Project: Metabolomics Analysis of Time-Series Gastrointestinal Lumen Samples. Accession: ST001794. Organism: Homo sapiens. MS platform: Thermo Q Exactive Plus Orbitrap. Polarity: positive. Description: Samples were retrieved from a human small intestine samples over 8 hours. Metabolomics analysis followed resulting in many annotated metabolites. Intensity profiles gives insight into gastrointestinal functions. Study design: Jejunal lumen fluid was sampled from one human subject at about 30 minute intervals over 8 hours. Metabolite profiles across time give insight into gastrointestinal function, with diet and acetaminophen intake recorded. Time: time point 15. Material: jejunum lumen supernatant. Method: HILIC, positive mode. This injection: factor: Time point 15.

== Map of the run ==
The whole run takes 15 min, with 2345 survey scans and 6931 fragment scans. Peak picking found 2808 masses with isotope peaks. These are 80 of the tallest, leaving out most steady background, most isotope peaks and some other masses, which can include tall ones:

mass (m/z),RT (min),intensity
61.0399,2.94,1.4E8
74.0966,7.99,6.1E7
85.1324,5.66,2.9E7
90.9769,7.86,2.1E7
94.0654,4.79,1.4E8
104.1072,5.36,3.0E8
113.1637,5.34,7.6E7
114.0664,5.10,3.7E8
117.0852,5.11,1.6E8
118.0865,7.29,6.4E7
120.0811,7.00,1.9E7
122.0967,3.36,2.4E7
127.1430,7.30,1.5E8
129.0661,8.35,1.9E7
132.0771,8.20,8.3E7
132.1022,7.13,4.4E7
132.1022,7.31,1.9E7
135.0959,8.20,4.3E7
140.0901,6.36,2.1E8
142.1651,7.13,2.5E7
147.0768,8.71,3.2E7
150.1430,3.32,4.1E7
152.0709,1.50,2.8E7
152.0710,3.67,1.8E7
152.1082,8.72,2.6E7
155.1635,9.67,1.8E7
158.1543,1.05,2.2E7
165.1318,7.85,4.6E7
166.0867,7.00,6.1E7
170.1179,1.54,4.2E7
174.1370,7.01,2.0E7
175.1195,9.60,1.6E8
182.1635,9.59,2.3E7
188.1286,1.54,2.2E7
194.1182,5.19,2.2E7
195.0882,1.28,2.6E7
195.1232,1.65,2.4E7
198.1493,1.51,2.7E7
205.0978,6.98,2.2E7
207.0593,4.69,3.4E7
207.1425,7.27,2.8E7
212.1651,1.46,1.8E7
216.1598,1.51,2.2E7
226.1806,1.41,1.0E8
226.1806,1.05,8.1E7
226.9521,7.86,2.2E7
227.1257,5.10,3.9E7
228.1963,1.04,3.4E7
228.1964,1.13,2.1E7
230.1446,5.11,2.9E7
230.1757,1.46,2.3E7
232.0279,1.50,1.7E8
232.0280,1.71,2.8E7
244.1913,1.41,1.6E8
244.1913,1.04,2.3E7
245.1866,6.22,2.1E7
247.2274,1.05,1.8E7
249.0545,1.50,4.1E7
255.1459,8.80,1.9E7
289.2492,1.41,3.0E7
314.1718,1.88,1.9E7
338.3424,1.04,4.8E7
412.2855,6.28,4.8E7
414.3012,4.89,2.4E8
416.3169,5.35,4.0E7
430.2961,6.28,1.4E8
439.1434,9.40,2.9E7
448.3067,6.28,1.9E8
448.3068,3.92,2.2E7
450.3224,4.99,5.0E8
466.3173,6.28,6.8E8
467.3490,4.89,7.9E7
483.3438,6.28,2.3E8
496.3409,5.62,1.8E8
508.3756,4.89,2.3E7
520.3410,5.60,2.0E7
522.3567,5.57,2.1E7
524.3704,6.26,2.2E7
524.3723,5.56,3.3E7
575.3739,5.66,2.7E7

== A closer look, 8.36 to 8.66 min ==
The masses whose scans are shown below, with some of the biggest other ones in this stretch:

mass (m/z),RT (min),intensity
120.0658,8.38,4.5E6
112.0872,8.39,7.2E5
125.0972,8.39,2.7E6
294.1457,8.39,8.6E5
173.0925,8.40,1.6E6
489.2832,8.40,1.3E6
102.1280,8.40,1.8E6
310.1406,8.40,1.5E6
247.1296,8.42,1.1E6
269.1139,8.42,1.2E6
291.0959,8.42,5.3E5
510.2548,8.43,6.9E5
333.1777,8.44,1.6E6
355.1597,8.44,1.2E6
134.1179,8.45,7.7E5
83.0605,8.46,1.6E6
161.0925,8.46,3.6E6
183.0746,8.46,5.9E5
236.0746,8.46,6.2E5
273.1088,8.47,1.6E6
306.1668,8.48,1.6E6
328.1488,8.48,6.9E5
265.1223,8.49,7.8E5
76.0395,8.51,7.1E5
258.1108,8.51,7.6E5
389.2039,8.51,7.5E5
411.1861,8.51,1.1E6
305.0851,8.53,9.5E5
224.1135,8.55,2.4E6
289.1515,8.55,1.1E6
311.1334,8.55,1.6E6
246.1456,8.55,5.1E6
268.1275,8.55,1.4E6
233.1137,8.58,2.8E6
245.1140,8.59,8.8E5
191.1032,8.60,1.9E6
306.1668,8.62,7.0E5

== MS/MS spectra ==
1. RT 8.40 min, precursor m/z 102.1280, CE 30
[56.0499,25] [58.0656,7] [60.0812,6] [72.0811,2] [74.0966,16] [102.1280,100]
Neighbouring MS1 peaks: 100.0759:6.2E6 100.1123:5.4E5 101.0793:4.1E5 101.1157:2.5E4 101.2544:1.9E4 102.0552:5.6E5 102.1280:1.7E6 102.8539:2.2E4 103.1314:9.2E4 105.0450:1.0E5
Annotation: Ion formula C6H16N+; adduct and structure open.
Peak assignments:
  58.0656 = C3H8N+
  60.0812 = C3H10N+
  72.0811 = C4H10N+
  74.0966 = C4H12N+
  102.1280 = precursor

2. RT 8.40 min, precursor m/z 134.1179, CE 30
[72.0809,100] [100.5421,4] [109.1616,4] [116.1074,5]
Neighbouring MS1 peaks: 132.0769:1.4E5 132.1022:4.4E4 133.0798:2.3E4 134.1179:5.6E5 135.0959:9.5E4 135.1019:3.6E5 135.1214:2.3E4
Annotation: C6H16NO2+; most likely C6H15NO2 as [M+H]+. No structure assigned.
Chance of each structure for C6H15NO2 [M+H]+:
  Ethyl diethanolamine, CCN(CCO)CCO (0.13)
  something else (0.87)
Peak assignments:
  72.0809 = C4H10N+
  116.1074 = C6H14NO+

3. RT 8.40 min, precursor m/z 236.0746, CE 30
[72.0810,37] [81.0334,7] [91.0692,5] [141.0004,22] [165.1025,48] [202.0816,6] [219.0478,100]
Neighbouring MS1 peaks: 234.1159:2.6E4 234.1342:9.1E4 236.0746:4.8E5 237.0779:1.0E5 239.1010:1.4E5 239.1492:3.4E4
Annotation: Best ion formula, uncertain: C12H14NO2S+.
Peak assignments:
  72.0810 = C4H10N+
  81.0334 = C5H5O+
  141.0004 = C6H5O2S+
  219.0478 = C12H11O2S+

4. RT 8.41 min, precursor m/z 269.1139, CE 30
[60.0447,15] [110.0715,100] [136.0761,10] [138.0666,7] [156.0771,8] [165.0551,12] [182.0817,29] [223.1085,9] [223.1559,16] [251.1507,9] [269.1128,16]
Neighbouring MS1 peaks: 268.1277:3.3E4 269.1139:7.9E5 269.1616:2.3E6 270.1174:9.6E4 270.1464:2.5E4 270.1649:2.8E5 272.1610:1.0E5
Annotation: Tentatively Ser-Tyr, NC(CO)C(=O)NC(Cc1ccc(O)cc1)C(=O)O or a related isomer (C12H16N2O5, [M+H]+). The spectrum may be mixed.

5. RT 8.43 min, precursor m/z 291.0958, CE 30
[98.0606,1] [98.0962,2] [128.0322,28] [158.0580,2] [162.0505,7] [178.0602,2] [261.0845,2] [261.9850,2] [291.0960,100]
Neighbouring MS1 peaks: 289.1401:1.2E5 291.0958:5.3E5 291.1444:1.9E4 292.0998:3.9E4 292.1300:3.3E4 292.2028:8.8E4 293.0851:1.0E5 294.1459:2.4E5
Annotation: Appears at about the same time as scan 4, and the two masses fit one molecule, C12H16N2O5, as [M+H]+ there and [M+Na]+ here. Tentatively Ser-Tyr, NC(CO)C(=O)NC(Cc1ccc(O)cc1)C(=O)O or a related isomer (C12H16N2O5, [M+Na]+).
Chance of each structure for C12H16N2O5 [M+Na]+:
  Ser-Tyr, NC(CO)C(=O)NC(Cc1ccc(O)cc1)C(=O)O (0.19)
  Tyrosyl-Serine, NC(Cc1ccc(O)cc1)C(=O)NC(CO)C(=O)O (0.06)
  something else (0.75)
Peak assignments:
  98.0606 = C5H8NO+
  98.0962 = C6H12N+
  128.0322 = C3H7NNaO3+
  158.0580 = C8H9NNaO+
  261.0845 = C11H14N2NaO4+
  291.0960 = precursor

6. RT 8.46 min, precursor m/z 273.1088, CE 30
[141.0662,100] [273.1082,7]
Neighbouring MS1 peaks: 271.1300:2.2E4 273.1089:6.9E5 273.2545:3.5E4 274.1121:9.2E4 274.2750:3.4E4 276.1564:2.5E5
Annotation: Ion formula C11H17N2O6+; adduct and structure open.
Peak assignments:
  141.0662 = C6H9N2O2+
  273.1082 = precursor

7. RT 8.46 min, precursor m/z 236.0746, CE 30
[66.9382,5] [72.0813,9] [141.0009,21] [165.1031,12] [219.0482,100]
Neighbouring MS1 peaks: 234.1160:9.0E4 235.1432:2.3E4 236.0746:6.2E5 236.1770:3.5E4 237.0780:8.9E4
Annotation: Best ion formula, uncertain: C12H14NO2S+.
Peak assignments:
  72.0813 = C4H10N+
  141.0009 = C6H5O2S+
  219.0482 = C12H11O2S+

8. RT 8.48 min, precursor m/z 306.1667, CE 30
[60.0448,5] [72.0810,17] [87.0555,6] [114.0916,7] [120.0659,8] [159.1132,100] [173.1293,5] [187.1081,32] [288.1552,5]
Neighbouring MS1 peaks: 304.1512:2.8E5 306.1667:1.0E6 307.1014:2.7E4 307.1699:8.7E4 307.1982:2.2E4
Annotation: C12H24N3O6+; most likely C12H23N3O6 as [M+H]+. No structure assigned. Class: Carboxylic acids and derivatives.
Chance of each structure for C12H23N3O6 [M+H]+:
  Ser-Val-Thr, CC(C)C(NC(=O)C(N)CO)C(=O)NC(C(=O)O)C(C)O (0.25)
  something else (0.75)
Peak assignments:
  60.0448 = C2H6NO+
  72.0810 = C4H10N+
  87.0555 = C3H7N2O+
  114.0916 = C6H12NO+
  120.0659 = C4H10NO3+
  159.1132 = C7H15N2O2+
  173.1293 = C8H17N2O2+
  187.1081 = C8H15N2O3+
  288.1552 = C12H22N3O5+

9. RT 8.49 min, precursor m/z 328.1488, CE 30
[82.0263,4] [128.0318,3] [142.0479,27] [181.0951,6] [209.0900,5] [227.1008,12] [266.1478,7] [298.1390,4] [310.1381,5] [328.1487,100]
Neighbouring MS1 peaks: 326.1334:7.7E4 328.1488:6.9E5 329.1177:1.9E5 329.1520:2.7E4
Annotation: Appears at about the same time as scan 8, and together they fit one molecule, C12H23N3O6, as [M+H]+ there and [M+Na]+ here. The ion is then C12H23N3NaO6+.
Chance of each structure for C12H23N3O6 [M+Na]+:
  Ser-Val-Thr, CC(C)C(NC(=O)C(N)CO)C(=O)NC(C(=O)O)C(C)O (0.43)
  something else (0.57)
Peak assignments:
  82.0263 = C2H5NNaO+
  128.0318 = C3H7NNaO3+
  142.0479 = C4H9NNaO3+
  181.0951 = C7H14N2NaO2+
  209.0900 = C8H14N2NaO3+
  227.1008 = C8H16N2NaO4+
  266.1478 = C11H21N3NaO3+
  298.1390 = C11H21N3NaO5+
  310.1381 = C12H21N3NaO5+
  328.1487 = precursor

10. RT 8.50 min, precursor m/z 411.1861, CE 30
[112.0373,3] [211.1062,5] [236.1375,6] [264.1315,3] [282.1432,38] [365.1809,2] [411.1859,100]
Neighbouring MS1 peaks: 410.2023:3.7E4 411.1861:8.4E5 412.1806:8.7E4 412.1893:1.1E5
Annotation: Best ion formula, uncertain: C16H28N4NaO7+.
Peak assignments:
  112.0373 = C3H7NNaO2+
  211.1062 = C8H16N2NaO3+
  236.1375 = C10H19N3NaO2+
  282.1432 = C11H21N3NaO4+
  365.1809 = C15H26N4NaO5+
  411.1859 = precursor

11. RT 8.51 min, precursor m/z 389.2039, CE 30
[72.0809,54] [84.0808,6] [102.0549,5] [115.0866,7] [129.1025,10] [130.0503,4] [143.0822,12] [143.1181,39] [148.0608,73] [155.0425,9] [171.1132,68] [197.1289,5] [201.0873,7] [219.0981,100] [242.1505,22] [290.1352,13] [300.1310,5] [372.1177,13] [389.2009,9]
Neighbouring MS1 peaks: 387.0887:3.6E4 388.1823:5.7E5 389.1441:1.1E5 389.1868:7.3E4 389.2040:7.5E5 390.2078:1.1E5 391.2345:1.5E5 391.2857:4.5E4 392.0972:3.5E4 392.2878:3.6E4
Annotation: C16H29N4O7+; most likely C16H28N4O7 as [M+H]+. No structure assigned. Class: Polypeptides.
Chance of each structure for C16H28N4O7 [M+H]+:
  CC(NC(=O)C(C)NC(=O)C(N)C(C)C)C(=O)NC(CCC(=O)O)C(=O)O (in silico) (0.20)
  something else (0.80)
Peak assignments:
  72.0809 = C4H10N+
  84.0808 = C5H10N+
  102.0549 = C4H8NO2+
  115.0866 = C5H11N2O+
  129.1025 = C6H13N2O+
  130.0503 = C5H8NO3+
  143.0822 = C6H11N2O2+
  143.1181 = C7H15N2O+
  148.0608 = C5H10NO4+
  171.1132 = C8H15N2O2+
  197.1289 = C10H17N2O2+
  201.0873 = C8H13N2O4+
  219.0981 = C8H15N2O5+
  242.1505 = C11H20N3O3+
  290.1352 = C11H20N3O6+
  389.2009 = precursor

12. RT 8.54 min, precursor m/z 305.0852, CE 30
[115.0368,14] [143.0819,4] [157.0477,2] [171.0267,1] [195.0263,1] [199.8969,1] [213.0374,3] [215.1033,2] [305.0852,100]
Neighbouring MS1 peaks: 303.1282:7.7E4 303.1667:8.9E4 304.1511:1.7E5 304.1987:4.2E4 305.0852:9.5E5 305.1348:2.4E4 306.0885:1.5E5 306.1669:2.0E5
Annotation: C10H18NaO9+; most likely C10H18O9 as [M+Na]+. No structure assigned.
Peak assignments:
  115.0368 = C3H8NaO3+
  157.0477 = C5H10NaO4+
  171.0267 = C5H8NaO5+
  213.0374 = C7H10NaO6+
  305.0852 = precursor

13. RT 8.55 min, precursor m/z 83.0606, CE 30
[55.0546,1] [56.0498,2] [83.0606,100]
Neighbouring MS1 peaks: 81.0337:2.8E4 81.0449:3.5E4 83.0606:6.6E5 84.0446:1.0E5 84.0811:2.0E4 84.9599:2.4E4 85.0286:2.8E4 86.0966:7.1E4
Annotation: C4H7N2+; most likely C4H6N2 as [M+H]+. No structure assigned. This scan alone may not settle the call.
Chance of each structure for C4H6N2 [M+H]+:
  Fomepizole, Cc1cn[nH]c1 (0.31)
  4-methylimidazole, Cc1cnc[nH]1 (0.05)
  N-methylpyrazole, Cn1cccn1 (0.03)
  5-methyl-1H-pyrazole, Cc1ccn[nH]1 (0.03)
  1-Methylimidazole, Cn1ccnc1 (0.03)
  something else (0.55)
Peak assignments:
  56.0498 = C3H6N+
  83.0606 = precursor

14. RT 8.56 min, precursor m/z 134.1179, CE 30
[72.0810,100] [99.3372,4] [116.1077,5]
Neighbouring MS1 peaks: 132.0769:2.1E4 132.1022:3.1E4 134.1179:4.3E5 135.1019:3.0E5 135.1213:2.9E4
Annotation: C6H16NO2+; most likely C6H15NO2 as [M+H]+. No structure assigned.
Peak assignments:
  72.0810 = C4H10N+
  116.1077 = C6H14NO+

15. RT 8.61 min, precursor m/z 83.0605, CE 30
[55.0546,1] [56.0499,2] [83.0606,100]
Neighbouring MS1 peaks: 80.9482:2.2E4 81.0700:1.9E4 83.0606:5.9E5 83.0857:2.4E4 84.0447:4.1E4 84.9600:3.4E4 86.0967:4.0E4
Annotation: C4H7N2+; most likely C4H6N2 as [M+H]+. No structure assigned.
Chance of each structure for C4H6N2 [M+H]+:
  Fomepizole, Cc1cn[nH]c1 (0.35)
  4-methylimidazole, Cc1cnc[nH]1 (0.05)
  N-methylpyrazole, Cn1cccn1 (0.04)
  5-methyl-1H-pyrazole, Cc1ccn[nH]1 (0.03)
  1-Methylimidazole, Cn1ccnc1 (0.03)
  something else (0.50)
Peak assignments:
  56.0499 = C3H6N+
  83.0606 = precursor

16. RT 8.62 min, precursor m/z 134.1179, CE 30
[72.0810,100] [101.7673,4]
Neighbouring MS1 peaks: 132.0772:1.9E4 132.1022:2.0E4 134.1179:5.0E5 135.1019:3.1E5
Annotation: C6H16NO2+; most likely C6H15NO2 as [M+H]+. No structure assigned. This scan alone may not settle the call.
Chance of each structure for C6H15NO2 [M+H]+:
  2-(2-(Dimethylamino)ethoxy)ethanol, CN(C)CCOCCO (0.19)
  2-(3-amino-2-methylpropoxy)ethanol, CC(CN)COCCO (0.03)
  something else (0.78)
Peak assignments:
  72.0810 = C4H10N+

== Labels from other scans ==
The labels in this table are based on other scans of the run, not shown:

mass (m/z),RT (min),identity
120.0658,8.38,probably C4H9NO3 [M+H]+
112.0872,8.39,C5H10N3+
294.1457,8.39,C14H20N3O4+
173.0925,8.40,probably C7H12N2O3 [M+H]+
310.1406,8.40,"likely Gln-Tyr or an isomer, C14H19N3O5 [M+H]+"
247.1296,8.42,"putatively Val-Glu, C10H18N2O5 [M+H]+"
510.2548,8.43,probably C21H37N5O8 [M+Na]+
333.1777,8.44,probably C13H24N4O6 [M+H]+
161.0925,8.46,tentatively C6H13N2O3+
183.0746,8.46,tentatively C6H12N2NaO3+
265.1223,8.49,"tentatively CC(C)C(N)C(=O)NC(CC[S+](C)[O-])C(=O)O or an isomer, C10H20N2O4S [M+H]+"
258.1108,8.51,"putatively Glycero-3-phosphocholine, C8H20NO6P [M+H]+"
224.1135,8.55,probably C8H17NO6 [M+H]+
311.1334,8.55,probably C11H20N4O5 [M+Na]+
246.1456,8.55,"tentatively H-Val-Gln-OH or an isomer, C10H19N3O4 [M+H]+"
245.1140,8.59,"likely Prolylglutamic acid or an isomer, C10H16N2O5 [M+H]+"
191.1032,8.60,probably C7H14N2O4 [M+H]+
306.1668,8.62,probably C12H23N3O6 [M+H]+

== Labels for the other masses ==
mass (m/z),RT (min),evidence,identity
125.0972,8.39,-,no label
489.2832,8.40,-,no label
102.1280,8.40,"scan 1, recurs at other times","C6H16N+ (perhaps background, or a peak's tail)"
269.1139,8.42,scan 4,"tentatively Ser-Tyr or an isomer, C12H16N2O5 [M+H]+ (the spectrum may be mixed)"
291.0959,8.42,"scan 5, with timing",probably [M+Na]+ of the molecule that gives 269.1139 (tentatively Ser-Tyr or an isomer)
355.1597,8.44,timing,probably [M+Na]+ of the molecule that gives 333.1777 (C13H24N4O6)
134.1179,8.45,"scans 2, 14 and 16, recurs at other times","probably C6H15NO2 [M+H]+ (perhaps background, or a peak's tail)"
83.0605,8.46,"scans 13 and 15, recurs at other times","probably C4H6N2 [M+H]+ (perhaps background, or a peak's tail)"
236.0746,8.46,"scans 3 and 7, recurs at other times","tentatively C12H14NO2S+ (perhaps background, or a peak's tail)"
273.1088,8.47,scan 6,C11H17N2O6+
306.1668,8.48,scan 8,probably C12H23N3O6 [M+H]+
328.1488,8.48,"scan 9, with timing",probably [M+Na]+ of the molecule that gives 306.1668 (C12H23N3O6)
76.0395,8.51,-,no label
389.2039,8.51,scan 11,probably C16H28N4O7 [M+H]+
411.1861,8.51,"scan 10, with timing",probably [M+Na]+ of the molecule that gives 389.2039 (C16H28N4O7)
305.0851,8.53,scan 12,probably C10H18O9 [M+Na]+
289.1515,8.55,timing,probably [M+H]+ of the molecule that gives 311.1334 (C11H20N4O5)
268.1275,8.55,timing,probably [M+Na]+ of the molecule that gives 246.1456 (tentatively H-Val-Gln-OH or an isomer)
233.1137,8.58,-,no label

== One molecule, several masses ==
- At 8.42 min, 2 masses probably come from one molecule, tentatively Ser-Tyr or an isomer (C12H16N2O5): 269.1139 [M+H]+ and 291.0959 [M+Na]+.
- At 8.44 min, 2 masses probably come from one molecule, C13H24N4O6: 333.1777 [M+H]+ and 355.1597 [M+Na]+.
- At 8.48 min, 2 masses probably come from one molecule, C12H23N3O6: 306.1668 [M+H]+ and 328.1488 [M+Na]+.
- At 8.51 min, 2 masses probably come from one molecule, C16H28N4O7: 389.2039 [M+H]+ and 411.1861 [M+Na]+.
- At 8.55 min, 2 masses probably come from one molecule, C11H20N4O5: 311.1334 [M+Na]+ and 289.1515 [M+H]+.
- At 8.55 min, 2 masses probably come from one molecule, tentatively H-Val-Gln-OH or an isomer (C10H19N3O4): 246.1456 [M+H]+ and 268.1275 [M+Na]+.